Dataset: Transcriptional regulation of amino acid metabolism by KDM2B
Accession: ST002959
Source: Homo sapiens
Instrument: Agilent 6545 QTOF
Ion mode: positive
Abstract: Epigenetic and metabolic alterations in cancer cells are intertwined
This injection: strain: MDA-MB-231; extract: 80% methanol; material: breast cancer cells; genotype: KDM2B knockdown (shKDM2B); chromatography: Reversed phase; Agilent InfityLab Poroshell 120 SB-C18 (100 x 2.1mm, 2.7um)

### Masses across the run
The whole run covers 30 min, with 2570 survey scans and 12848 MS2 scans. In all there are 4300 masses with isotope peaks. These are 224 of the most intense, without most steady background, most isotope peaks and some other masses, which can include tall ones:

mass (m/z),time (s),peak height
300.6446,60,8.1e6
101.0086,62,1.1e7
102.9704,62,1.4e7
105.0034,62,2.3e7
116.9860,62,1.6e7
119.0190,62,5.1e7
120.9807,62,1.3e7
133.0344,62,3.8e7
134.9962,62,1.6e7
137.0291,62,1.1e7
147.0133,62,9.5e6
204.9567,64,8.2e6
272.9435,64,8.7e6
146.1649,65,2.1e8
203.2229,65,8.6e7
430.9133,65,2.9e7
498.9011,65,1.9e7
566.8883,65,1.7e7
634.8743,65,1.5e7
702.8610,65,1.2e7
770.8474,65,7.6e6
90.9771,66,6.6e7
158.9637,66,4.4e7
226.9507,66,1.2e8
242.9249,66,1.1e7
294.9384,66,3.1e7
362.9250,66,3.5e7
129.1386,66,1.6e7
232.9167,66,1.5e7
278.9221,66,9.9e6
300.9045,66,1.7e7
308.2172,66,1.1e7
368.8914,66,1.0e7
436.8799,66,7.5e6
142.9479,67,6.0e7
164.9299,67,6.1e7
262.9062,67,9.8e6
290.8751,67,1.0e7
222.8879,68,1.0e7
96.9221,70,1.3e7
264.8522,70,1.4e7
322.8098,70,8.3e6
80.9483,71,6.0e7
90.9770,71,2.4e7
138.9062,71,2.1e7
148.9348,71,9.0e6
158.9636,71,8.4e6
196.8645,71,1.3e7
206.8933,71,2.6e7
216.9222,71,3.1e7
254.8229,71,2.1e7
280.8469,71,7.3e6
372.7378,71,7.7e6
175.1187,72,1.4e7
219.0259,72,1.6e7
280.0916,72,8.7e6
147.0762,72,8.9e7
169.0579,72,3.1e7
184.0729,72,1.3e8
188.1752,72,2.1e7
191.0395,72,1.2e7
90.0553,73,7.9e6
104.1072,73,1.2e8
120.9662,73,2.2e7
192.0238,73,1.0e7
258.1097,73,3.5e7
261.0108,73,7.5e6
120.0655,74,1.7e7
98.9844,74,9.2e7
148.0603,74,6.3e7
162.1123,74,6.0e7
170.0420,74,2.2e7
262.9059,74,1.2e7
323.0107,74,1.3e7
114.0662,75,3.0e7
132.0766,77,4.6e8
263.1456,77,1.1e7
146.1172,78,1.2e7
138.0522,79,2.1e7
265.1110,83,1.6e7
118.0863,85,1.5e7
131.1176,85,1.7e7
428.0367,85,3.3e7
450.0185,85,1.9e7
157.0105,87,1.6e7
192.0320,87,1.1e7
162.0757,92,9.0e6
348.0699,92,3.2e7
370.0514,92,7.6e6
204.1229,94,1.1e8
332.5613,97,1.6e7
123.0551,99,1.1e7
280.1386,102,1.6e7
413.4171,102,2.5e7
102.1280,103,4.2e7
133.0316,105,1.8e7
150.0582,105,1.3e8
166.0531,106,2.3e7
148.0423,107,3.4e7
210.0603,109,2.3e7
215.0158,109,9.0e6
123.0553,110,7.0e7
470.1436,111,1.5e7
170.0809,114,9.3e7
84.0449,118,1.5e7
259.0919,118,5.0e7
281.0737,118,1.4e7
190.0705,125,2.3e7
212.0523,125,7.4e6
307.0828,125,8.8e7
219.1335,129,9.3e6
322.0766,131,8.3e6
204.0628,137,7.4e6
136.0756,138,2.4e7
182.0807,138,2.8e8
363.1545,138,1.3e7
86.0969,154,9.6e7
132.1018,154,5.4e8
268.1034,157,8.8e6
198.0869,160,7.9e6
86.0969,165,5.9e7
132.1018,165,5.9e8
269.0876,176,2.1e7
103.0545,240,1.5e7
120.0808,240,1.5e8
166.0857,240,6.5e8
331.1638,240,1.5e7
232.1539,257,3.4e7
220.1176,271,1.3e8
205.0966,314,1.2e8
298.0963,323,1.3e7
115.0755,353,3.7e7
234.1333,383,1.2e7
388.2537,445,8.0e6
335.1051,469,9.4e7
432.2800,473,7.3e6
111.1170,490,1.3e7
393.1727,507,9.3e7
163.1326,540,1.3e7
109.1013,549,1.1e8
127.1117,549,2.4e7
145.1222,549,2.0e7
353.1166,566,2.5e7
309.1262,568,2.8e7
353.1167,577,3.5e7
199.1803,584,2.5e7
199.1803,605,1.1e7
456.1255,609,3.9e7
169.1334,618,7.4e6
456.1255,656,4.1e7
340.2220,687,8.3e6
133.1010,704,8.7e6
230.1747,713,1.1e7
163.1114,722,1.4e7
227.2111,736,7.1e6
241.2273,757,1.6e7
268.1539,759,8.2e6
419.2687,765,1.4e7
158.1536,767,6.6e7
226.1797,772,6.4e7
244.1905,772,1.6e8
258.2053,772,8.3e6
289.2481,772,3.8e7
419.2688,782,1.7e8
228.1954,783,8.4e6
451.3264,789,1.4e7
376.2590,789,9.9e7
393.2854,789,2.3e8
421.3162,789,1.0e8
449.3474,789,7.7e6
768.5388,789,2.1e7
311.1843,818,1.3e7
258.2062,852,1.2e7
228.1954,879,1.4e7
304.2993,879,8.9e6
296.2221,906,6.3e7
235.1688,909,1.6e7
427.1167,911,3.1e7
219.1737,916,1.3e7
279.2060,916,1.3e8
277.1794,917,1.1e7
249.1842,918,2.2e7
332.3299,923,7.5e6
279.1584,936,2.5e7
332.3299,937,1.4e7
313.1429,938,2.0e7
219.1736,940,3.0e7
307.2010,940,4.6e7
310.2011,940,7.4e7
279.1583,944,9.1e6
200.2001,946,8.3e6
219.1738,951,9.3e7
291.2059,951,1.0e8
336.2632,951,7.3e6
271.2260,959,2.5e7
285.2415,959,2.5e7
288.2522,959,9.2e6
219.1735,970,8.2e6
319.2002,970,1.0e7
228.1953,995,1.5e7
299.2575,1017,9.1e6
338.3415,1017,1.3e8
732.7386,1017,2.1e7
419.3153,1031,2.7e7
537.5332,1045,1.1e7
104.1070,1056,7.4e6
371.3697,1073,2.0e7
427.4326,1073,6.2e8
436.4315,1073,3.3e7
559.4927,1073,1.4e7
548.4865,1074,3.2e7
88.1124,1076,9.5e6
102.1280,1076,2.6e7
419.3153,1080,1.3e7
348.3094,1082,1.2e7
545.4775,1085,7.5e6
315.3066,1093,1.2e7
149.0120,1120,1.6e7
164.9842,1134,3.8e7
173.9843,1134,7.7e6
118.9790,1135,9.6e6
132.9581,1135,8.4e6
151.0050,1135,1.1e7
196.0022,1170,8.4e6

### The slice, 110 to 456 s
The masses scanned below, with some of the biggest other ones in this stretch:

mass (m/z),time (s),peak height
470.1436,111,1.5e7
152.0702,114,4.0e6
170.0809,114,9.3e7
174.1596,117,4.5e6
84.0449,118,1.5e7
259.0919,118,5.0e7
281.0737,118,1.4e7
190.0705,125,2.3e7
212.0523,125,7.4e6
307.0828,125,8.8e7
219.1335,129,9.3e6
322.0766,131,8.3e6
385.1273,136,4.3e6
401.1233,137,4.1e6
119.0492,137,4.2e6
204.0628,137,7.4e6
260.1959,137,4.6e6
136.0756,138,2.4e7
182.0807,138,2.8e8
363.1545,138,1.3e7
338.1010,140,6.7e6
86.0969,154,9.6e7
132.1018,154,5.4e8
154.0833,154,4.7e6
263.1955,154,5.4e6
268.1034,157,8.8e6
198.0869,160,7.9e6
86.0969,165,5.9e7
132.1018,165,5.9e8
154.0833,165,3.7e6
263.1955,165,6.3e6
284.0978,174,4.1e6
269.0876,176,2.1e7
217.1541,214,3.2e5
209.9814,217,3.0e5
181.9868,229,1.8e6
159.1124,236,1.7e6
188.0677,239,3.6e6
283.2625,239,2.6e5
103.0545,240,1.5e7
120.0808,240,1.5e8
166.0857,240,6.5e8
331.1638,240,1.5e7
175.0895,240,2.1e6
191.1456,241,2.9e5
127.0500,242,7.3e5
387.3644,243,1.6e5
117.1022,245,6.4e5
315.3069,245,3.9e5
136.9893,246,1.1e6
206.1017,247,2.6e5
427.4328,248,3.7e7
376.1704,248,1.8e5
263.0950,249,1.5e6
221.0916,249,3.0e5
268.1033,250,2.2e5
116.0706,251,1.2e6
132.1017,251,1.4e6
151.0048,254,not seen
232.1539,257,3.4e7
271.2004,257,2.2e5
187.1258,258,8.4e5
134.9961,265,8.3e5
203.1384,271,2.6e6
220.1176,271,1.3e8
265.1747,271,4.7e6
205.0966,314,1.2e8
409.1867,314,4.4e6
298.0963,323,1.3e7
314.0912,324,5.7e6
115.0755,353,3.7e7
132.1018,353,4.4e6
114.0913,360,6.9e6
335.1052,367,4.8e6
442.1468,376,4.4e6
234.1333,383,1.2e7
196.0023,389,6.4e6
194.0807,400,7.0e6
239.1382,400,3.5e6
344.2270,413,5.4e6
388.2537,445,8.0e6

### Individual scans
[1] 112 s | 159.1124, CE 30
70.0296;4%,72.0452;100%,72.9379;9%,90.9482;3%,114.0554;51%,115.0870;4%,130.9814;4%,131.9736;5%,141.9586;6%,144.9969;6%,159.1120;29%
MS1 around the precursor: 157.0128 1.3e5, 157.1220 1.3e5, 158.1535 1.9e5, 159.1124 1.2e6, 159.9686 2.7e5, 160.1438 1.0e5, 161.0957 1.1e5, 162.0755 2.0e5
Tentatively N,N-dimethylmorpholine-4-carboxamide, CN(C)C(=O)N1CCOCC1 or a related isomer (C7H14N2O2, [M+H]+).
Chance of each structure for C7H14N2O2 [M+H]+: N,N-dimethylmorpholine-4-carboxamide, CN(C)C(=O)N1CCOCC1: 40%; none of these: 60%
Peak assignments: 72.0452 C3H6NO+; 114.0554 C5H8NO2+; 115.0870 C5H11N2O+; 159.1120 C7H15N2O2+ (precursor)

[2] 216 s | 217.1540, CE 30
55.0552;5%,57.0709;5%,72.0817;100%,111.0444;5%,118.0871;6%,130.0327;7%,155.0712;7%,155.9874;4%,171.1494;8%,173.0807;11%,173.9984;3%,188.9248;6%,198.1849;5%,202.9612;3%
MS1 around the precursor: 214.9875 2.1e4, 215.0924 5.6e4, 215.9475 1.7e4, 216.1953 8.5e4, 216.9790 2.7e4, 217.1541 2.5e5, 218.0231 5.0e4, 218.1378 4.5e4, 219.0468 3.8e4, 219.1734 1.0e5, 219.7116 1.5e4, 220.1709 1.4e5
C10H21N2O3+; most likely C10H20N2O3 as [M+H]+. No structure assigned. A better scan would help confirm this.
Chance of each structure for C10H20N2O3 [M+H]+: Valylvaline, CC(C)C(N)C(=O)NC(C(=O)O)C(C)C: 26%; 2-(2-aminopentanoylamino)-3-methylbutanoic acid, CCCC(N)C(=O)NC(C(=O)O)C(C)C: 7%; 2-[[(2S)-2-amino-3-methylbutanoyl]amino]pentanoic acid, CCCC(NC(=O)C(N)C(C)C)C(=O)O: 3%; none of these: 64%
Peak assignments: 55.0552 C4H7+; 57.0709 C4H9+; 72.0817 C4H10N+; 111.0444 C6H7O2+; 118.0871 C5H12NO2+; 171.1494 C9H19N2O+

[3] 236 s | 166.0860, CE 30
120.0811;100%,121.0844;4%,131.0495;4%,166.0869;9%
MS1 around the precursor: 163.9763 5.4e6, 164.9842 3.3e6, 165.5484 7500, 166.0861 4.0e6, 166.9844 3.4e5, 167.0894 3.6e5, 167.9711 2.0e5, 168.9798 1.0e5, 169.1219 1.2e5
C9H11NO2, seen as [M+H]+. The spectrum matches Phenylalanine, OC(=O)C(N)Cc1ccccc1 (MSI level 2).
Peak assignments: 120.0811 C8H10N+; 131.0495 C9H7O+; 166.0869 C9H12NO2+ (precursor)

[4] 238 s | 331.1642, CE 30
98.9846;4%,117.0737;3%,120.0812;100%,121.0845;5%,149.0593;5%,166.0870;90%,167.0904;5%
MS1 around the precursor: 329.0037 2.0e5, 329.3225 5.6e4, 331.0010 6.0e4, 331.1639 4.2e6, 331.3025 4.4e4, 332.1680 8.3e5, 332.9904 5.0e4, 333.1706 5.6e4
Elutes with scan 3, and the two masses fit one molecule, C9H11NO2, as [M+H]+ there and [2M+H]+ here. So this ion is probably C18H23N2O4+.
Peak assignments: 120.0812 C8H10N+; 149.0593 C9H9O2+; 166.0870 C9H12NO2+

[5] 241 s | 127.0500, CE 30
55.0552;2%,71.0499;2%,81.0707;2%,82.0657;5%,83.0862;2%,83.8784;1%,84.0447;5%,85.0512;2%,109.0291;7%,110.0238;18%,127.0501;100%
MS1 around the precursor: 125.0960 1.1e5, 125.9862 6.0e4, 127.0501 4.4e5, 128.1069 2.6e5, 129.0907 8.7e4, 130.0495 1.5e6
C5H7N2O2+; most likely C5H6N2O2 as [M+H]+. No structure assigned.
Chance of each structure for C5H6N2O2 [M+H]+: Thymine, Cc1cnc(O)nc1O: 22%; 6-methyl-1H-pyrimidine-2,4-dione, Cc1cc(=O)[nH]c(=O)[nH]1: 8%; 1,5-dihydro-1,3-diazepine-2,4-dione, O=C1CC=CNC(=O)N1: 4%; none of these: 66%
Peak assignments: 55.0552 C4H7+; 71.0499 C4H7O+; 84.0447 C4H6NO+; 110.0238 C5H4NO2+; 127.0501 C5H7N2O2+ (precursor)

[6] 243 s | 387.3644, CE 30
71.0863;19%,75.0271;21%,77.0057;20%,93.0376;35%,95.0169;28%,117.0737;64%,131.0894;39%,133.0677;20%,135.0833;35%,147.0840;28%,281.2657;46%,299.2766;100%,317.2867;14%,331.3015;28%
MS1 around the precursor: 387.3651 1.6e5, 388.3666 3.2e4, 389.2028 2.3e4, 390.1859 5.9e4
Low-mass fragments fit 71.0863 C5H11+. Formula: undetermined. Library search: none.

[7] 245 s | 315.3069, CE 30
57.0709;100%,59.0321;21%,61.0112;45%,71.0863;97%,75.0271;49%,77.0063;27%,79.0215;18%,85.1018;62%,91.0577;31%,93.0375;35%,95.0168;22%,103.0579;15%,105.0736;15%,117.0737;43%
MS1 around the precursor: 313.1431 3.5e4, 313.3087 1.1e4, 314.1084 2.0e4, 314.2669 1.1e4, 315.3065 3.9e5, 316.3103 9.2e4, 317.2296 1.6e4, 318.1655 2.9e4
Low-mass fragments fit 85.1018 C6H13+, 71.0863 C5H11+. Formula: undetermined. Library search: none.

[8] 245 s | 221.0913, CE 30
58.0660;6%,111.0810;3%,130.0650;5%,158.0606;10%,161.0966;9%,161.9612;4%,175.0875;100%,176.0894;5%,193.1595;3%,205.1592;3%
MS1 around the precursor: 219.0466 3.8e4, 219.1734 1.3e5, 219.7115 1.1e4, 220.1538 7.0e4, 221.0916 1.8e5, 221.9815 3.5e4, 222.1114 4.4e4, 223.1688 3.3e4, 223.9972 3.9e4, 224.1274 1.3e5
[M+H]+ of C11H12N2O3; best candidate, uncertain: Oxindolylalanine, NC(CC1C(=O)Nc2ccccc21)C(=O)O.
Chance of each structure for C11H12N2O3 [M+H]+: Oxindolylalanine, NC(CC1C(=O)Nc2ccccc21)C(=O)O: 68%; none of these: 32%
Peak assignments: 58.0660 C3H8N+; 130.0650 C9H8N+; 158.0606 C10H8NO+; 175.0875 C10H11N2O+

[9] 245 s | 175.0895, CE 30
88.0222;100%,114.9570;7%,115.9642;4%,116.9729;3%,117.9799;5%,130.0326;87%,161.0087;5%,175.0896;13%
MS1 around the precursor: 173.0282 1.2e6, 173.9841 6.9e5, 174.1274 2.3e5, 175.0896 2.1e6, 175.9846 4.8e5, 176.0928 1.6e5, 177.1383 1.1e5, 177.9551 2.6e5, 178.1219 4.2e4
C7H15N2OS+; most likely C7H14N2OS as [M+H]+. No structure assigned.
Chance of each structure for C7H14N2OS [M+H]+: N,N-dimethylmorpholine-4-carbothioamide, CN(C)C(=S)N1CCOCC1: 37%; none of these: 63%
Peak assignments: 88.0222 C3H6NS+; 130.0326 C5H8NOS+; 175.0896 C7H15N2OS+ (precursor)

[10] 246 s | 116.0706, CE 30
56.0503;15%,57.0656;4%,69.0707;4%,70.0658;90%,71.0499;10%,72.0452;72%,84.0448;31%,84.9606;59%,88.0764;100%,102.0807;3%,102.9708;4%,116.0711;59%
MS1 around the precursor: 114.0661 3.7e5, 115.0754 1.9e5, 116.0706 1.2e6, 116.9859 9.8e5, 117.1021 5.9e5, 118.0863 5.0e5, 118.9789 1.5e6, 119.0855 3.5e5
C5H10NO2+; most likely C5H9NO2 as [M+H]+. No structure assigned.
Peak assignments: 56.0503 C3H6N+; 70.0658 C4H8N+; 71.0499 C4H7O+; 72.0452 C3H6NO+; 84.0448 C4H6NO+; 88.0764 C4H10NO+; 116.0711 C5H10NO2+ (precursor)

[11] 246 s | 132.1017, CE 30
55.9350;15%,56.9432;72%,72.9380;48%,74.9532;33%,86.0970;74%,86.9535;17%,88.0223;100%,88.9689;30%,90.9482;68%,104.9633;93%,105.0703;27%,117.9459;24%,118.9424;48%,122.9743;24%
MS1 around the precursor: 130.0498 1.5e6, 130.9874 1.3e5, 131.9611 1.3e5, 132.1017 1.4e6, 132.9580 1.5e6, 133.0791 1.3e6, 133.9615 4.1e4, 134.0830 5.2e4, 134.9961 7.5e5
Ion formula C6H14NO2+; adduct and structure open. Some main peaks are unassigned, so the spectrum may be mixed.

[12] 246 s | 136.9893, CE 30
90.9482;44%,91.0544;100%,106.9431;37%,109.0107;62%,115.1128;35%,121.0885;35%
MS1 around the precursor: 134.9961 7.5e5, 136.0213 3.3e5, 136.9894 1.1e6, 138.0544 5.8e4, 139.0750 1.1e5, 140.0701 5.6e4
Reads as inorganic or metal-containing ion. A better scan would help confirm this.

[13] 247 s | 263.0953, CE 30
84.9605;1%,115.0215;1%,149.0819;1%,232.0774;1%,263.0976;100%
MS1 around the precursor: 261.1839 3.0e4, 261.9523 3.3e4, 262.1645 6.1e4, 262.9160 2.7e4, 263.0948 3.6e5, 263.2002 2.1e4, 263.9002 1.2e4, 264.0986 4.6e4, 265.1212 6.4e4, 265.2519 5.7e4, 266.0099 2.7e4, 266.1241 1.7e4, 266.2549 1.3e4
Ion formula probably C12H15N4OS+.

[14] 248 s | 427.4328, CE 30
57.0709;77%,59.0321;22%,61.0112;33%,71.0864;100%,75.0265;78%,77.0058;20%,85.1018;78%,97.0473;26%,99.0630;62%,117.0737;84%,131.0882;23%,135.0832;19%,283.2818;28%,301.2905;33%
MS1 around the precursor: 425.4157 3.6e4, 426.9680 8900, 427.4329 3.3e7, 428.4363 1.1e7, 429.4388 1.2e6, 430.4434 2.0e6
Low-mass fragments fit 85.1018 C6H13+, 71.0864 C5H11+. Formula: undetermined. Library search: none.

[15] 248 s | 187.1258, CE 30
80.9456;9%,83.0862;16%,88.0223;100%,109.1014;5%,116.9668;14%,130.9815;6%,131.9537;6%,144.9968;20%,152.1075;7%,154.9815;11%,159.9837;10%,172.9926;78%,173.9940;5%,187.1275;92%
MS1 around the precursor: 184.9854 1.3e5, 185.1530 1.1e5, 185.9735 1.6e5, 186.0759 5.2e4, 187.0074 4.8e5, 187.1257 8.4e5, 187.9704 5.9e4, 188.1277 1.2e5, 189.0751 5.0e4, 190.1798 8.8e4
C9H19N2S+; most likely C9H18N2S as [M+H]+. No structure assigned.

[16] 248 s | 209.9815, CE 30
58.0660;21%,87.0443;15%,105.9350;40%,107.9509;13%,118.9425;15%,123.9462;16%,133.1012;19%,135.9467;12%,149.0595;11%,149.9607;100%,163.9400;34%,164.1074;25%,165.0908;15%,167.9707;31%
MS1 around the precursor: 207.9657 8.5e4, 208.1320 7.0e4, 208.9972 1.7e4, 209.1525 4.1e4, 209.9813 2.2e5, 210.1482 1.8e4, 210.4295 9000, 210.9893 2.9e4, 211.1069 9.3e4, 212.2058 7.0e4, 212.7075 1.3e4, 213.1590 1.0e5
Reads as inorganic or metal-containing ion.

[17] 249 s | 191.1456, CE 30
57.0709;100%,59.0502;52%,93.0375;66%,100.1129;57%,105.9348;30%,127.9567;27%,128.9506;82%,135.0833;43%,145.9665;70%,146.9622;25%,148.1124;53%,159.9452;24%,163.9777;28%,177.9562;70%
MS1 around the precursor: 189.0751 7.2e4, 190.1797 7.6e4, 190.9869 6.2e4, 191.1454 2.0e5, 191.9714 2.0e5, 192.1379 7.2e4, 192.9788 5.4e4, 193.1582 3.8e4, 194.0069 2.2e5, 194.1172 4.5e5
Neutral losses: C4H8 to 135.0833. Formula: undetermined. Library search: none.

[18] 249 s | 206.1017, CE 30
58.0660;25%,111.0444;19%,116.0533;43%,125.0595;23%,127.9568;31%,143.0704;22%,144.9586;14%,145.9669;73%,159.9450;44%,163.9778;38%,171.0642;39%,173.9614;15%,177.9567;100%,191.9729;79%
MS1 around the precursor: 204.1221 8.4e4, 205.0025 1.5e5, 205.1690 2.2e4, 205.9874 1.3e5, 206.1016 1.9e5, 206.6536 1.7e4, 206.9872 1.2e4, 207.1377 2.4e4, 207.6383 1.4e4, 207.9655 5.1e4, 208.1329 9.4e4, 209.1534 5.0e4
Ion formula C8H16NO5+; adduct and structure open. Some main peaks are unassigned, so the spectrum may be mixed.

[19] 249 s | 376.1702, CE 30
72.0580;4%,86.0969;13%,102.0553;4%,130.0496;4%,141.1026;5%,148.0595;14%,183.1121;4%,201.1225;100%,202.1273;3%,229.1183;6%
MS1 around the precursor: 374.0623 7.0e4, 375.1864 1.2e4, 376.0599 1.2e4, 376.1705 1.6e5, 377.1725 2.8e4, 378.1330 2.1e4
Ion formula C15H26N3O8+; adduct and structure open. A better scan would help confirm this.

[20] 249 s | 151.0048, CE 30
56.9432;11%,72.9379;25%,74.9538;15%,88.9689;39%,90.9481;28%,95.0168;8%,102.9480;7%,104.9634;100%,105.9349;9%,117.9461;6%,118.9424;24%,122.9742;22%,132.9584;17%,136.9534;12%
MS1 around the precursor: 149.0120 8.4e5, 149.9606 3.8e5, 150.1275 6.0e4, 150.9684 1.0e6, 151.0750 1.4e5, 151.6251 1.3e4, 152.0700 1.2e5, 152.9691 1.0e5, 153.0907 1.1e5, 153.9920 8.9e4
Reads as inorganic or metal-containing ion.

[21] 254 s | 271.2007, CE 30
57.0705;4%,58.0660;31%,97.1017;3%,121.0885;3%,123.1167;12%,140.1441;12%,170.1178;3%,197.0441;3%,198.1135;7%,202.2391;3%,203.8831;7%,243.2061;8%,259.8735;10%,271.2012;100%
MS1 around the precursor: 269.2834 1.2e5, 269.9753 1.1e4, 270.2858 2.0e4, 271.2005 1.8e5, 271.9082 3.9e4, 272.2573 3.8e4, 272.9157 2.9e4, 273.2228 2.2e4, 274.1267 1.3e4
C14H27N2O3+; most likely C14H26N2O3 as [M+H]+. No structure assigned.
Peak assignments: 57.0705 C4H9+; 58.0660 C3H8N+; 97.1017 C7H13+; 123.1167 C9H15+; 140.1441 C9H18N+; 170.1178 C9H16NO2+; 198.1135 C10H16NO3+; 271.2012 C14H27N2O3+ (precursor)

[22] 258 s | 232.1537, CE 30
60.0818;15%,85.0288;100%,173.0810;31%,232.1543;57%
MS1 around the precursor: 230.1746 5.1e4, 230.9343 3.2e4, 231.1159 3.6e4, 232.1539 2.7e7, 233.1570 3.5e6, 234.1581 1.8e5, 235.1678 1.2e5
Lipid CAR 4:0 (C11H21NO4, [M+H]+), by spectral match.
Peak assignments: 60.0818 C3H10N+; 85.0288 C4H5O2+; 173.0810 C8H13O4+; 232.1543 C11H22NO4+ (precursor)

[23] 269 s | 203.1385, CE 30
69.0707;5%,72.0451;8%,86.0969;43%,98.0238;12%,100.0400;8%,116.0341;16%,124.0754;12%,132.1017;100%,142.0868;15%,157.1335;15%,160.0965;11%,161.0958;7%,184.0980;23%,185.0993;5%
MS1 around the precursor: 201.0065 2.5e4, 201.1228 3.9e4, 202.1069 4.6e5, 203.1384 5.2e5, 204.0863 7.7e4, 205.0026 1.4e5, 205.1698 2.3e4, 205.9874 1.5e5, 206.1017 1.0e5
C9H19N2O3+; most likely C9H18N2O3 as [M+H]+. No structure assigned.
Peak assignments: 69.0707 C5H9+; 72.0451 C3H6NO+; 86.0969 C5H12N+; 98.0238 C4H4NO2+; 100.0400 C4H6NO2+; 116.0341 C4H6NO3+; 124.0754 C7H10NO+; 132.1017 C6H14NO2+; 142.0868 C7H12NO2+; 157.1335 C8H17N2O+; 160.0965 C7H14NO3+

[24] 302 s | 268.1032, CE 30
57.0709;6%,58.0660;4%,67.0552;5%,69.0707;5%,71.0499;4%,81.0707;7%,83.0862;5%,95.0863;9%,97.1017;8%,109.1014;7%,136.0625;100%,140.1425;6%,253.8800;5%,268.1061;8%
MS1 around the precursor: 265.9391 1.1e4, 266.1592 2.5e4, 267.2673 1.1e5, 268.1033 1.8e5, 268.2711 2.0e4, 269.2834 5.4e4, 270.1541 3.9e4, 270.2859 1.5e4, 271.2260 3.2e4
[M+H]+ of C10H13N5O4; probably Adenosine, Nc1ncnc2c1ncn2C1OC(CO)C(O)C1O or a near isomer.
Chance of each structure for C10H13N5O4 [M+H]+: Adenosine, Nc1ncnc2c1ncn2C1OC(CO)C(O)C1O: 39%; none of these: 61%
Peak assignments: 57.0709 C4H9+; 67.0552 C5H7+; 69.0707 C5H9+; 71.0499 C4H7O+; 81.0707 C6H9+; 83.0862 C6H11+; 95.0863 C7H11+; 97.1017 C7H13+; 136.0625 C5H6N5+; 268.1061 C10H14N5O4+ (precursor)

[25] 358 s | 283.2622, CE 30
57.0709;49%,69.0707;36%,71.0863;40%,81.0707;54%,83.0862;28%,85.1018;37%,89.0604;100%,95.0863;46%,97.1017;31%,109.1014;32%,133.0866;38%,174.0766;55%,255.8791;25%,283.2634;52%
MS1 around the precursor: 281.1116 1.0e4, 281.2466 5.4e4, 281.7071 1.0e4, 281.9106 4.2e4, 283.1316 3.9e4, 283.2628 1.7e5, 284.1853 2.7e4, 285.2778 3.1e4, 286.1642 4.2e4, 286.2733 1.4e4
Ion formula C18H35O2+; adduct and structure open.
Peak assignments: 57.0709 C4H9+; 69.0707 C5H9+; 71.0863 C5H11+; 81.0707 C6H9+; 83.0862 C6H11+; 85.1018 C6H13+; 95.0863 C7H11+; 97.1017 C7H13+; 109.1014 C8H13+; 283.2634 C18H35O2+ (precursor)

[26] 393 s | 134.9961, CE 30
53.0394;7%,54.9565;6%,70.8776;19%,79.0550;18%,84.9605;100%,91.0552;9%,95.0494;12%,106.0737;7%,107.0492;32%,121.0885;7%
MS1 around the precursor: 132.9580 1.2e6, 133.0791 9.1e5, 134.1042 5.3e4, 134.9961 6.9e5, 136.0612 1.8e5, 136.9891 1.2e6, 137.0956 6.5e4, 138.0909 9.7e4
Formula: undetermined. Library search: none.

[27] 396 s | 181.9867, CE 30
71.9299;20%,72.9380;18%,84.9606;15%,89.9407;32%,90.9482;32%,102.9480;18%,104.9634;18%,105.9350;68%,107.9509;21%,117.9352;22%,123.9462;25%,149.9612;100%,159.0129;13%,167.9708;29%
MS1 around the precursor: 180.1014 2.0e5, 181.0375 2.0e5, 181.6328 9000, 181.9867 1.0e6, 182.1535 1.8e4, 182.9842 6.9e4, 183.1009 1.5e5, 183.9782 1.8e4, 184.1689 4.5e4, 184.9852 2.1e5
Reads as inorganic or metal-containing ion.

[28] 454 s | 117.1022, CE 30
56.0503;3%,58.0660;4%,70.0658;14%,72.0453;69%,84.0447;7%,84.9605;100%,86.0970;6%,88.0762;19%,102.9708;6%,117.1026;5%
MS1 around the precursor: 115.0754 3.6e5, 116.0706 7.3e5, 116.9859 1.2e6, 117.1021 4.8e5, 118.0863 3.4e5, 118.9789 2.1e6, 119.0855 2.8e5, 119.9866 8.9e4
C5H13N2O+; most likely C5H12N2O as [M+H]+. No structure assigned. The spectrum may be mixed.
Chance of each structure for C5H12N2O [M+H]+: Tetramethylurea, CN(C)C(=O)N(C)C: 38%; none of these: 62%
Peak assignments: 58.0660 C3H8N+; 70.0658 C4H8N+; 72.0453 C3H6NO+; 88.0762 C4H10NO+; 117.1026 C5H13N2O+ (precursor)

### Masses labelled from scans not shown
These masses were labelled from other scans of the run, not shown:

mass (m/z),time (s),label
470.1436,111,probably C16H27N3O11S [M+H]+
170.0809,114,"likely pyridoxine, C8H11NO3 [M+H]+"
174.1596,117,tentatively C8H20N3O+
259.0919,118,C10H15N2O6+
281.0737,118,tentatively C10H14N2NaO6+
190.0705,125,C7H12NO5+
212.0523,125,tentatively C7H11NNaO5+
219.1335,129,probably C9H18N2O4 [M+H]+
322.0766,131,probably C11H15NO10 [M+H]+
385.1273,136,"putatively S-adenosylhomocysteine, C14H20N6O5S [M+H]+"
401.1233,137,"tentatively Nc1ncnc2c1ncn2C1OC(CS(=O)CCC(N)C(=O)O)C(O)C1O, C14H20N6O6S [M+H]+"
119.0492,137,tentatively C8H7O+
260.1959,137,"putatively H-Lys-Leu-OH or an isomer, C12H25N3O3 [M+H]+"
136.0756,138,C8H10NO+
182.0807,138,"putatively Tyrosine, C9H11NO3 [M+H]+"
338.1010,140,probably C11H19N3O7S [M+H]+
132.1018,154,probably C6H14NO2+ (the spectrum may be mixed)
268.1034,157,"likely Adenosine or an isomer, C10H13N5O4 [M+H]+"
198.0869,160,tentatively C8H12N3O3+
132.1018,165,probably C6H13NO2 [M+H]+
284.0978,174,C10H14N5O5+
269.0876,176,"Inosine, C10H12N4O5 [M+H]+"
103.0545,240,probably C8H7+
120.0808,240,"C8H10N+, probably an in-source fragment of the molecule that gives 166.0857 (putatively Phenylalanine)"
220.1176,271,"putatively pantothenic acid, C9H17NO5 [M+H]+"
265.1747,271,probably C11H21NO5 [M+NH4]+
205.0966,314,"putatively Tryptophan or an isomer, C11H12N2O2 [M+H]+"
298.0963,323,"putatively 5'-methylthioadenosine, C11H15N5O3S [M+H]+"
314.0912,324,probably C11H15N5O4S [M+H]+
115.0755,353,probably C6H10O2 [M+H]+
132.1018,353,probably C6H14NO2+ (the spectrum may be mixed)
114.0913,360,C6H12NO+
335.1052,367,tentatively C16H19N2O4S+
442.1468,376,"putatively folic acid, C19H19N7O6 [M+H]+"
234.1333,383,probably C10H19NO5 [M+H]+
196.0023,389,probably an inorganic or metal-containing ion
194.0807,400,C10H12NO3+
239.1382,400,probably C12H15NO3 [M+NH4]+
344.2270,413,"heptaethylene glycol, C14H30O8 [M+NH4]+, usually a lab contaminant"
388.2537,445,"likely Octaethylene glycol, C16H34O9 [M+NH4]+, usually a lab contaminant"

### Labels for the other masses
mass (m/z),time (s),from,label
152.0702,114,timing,probably [M+H-H2O]+ of the molecule that gives 170.0809 (likely pyridoxine)
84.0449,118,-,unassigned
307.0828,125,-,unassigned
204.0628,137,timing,probably [M+Na]+ of the molecule that gives 182.0807 (putatively Tyrosine)
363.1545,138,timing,probably [2M+H]+ of the molecule that gives 182.0807 (putatively Tyrosine)
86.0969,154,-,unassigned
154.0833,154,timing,probably [M+Na]+ of the molecule that gives 132.1018 (C6H13NO2)
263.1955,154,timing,probably [2M+H]+ of the molecule that gives 132.1018 (C6H13NO2)
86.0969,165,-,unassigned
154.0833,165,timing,probably [M+Na]+ of the molecule that gives 132.1018 (C6H13NO2)
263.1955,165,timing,probably [2M+H]+ of the molecule that gives 132.1018 (C6H13NO2)
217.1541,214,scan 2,probably C10H20N2O3 [M+H]+
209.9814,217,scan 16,probably an inorganic or metal-containing ion
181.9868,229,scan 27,probably an inorganic or metal-containing ion
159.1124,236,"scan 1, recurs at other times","tentatively N,N-dimethylmorpholine-4-carboxamide or an isomer, C7H14N2O2 [M+H]+ (perhaps background, or a peak's tail)"
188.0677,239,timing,probably [M+Na]+ of the molecule that gives 166.0857 (putatively Phenylalanine)
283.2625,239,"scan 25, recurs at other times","C18H35O2+ (perhaps background, or a peak's tail)"
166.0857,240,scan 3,"putatively Phenylalanine, C9H11NO2 [M+H]+"
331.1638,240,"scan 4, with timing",probably [2M+H]+ of the molecule that gives 166.0857 (putatively Phenylalanine)
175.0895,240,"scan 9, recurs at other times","probably C7H14N2OS [M+H]+ (perhaps background, or a peak's tail)"
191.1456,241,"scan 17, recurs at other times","unassigned (perhaps background, or a peak's tail)"
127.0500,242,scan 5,probably C5H6N2O2 [M+H]+
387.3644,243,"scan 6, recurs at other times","unassigned (perhaps background, or a peak's tail)"
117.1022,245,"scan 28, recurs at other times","probably C5H12N2O [M+H]+ (the spectrum may be mixed) (perhaps background, or a peak's tail)"
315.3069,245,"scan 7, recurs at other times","unassigned (perhaps background, or a peak's tail)"
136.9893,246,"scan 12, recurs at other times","probably an inorganic or metal-containing ion (perhaps background, or a peak's tail)"
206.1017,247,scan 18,probably C8H16NO5+ (the spectrum may be mixed)
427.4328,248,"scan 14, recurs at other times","unassigned (perhaps background, or a peak's tail)"
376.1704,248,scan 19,probably C15H26N3O8+
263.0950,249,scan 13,tentatively C12H15N4OS+
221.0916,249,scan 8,"tentatively Oxindolylalanine, C11H12N2O3 [M+H]+"
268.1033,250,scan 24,"likely Adenosine or an isomer, C10H13N5O4 [M+H]+"
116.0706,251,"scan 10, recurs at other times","probably C5H9NO2 [M+H]+ (perhaps background, or a peak's tail)"
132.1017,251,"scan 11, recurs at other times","probably C6H14NO2+ (the spectrum may be mixed) (perhaps background, or a peak's tail)"
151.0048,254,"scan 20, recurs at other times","probably an inorganic or metal-containing ion (not in the survey scan, so doubtful) (perhaps background, or a peak's tail)"
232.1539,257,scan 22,"putatively CAR 4:0, C11H21NO4 [M+H]+"
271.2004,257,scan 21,probably C14H26N2O3 [M+H]+
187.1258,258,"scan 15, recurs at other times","probably C9H18N2S [M+H]+ (perhaps background, or a peak's tail)"
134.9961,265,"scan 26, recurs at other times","unassigned (perhaps background, or a peak's tail)"
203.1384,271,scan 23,probably C9H18N2O3 [M+H]+
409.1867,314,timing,probably [2M+H]+ of the molecule that gives 205.0966 (putatively Tryptophan or an isomer)

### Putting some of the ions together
- At 114 s, 2 masses probably come from one molecule, likely pyridoxine (C8H11NO3): 170.0809 [M+H]+ and 152.0702 [M+H-H2O]+.
- At 138 s, 3 masses probably come from one molecule, putatively Tyrosine (C9H11NO3): 182.0807 [M+H]+, 204.0628 [M+Na]+ and 363.1545 [2M+H]+.
- At 154 s, 3 masses probably come from one molecule, C6H13NO2: 132.1018 [M+H]+, 154.0833 [M+Na]+ and 263.1955 [2M+H]+.
- At 165 s, 3 masses probably come from one molecule, C6H13NO2: 132.1018 [M+H]+, 154.0833 [M+Na]+ and 263.1955 [2M+H]+.
- At 240 s, 4 masses probably come from one molecule, putatively Phenylalanine (C9H11NO2): 166.0857 [M+H]+, 188.0677 [M+Na]+, 331.1638 [2M+H]+ and 120.0808 fragment.
- At 314 s, 2 masses probably come from one molecule, putatively Tryptophan or an isomer (C11H12N2O2): 205.0966 [M+H]+ and 409.1867 [2M+H]+.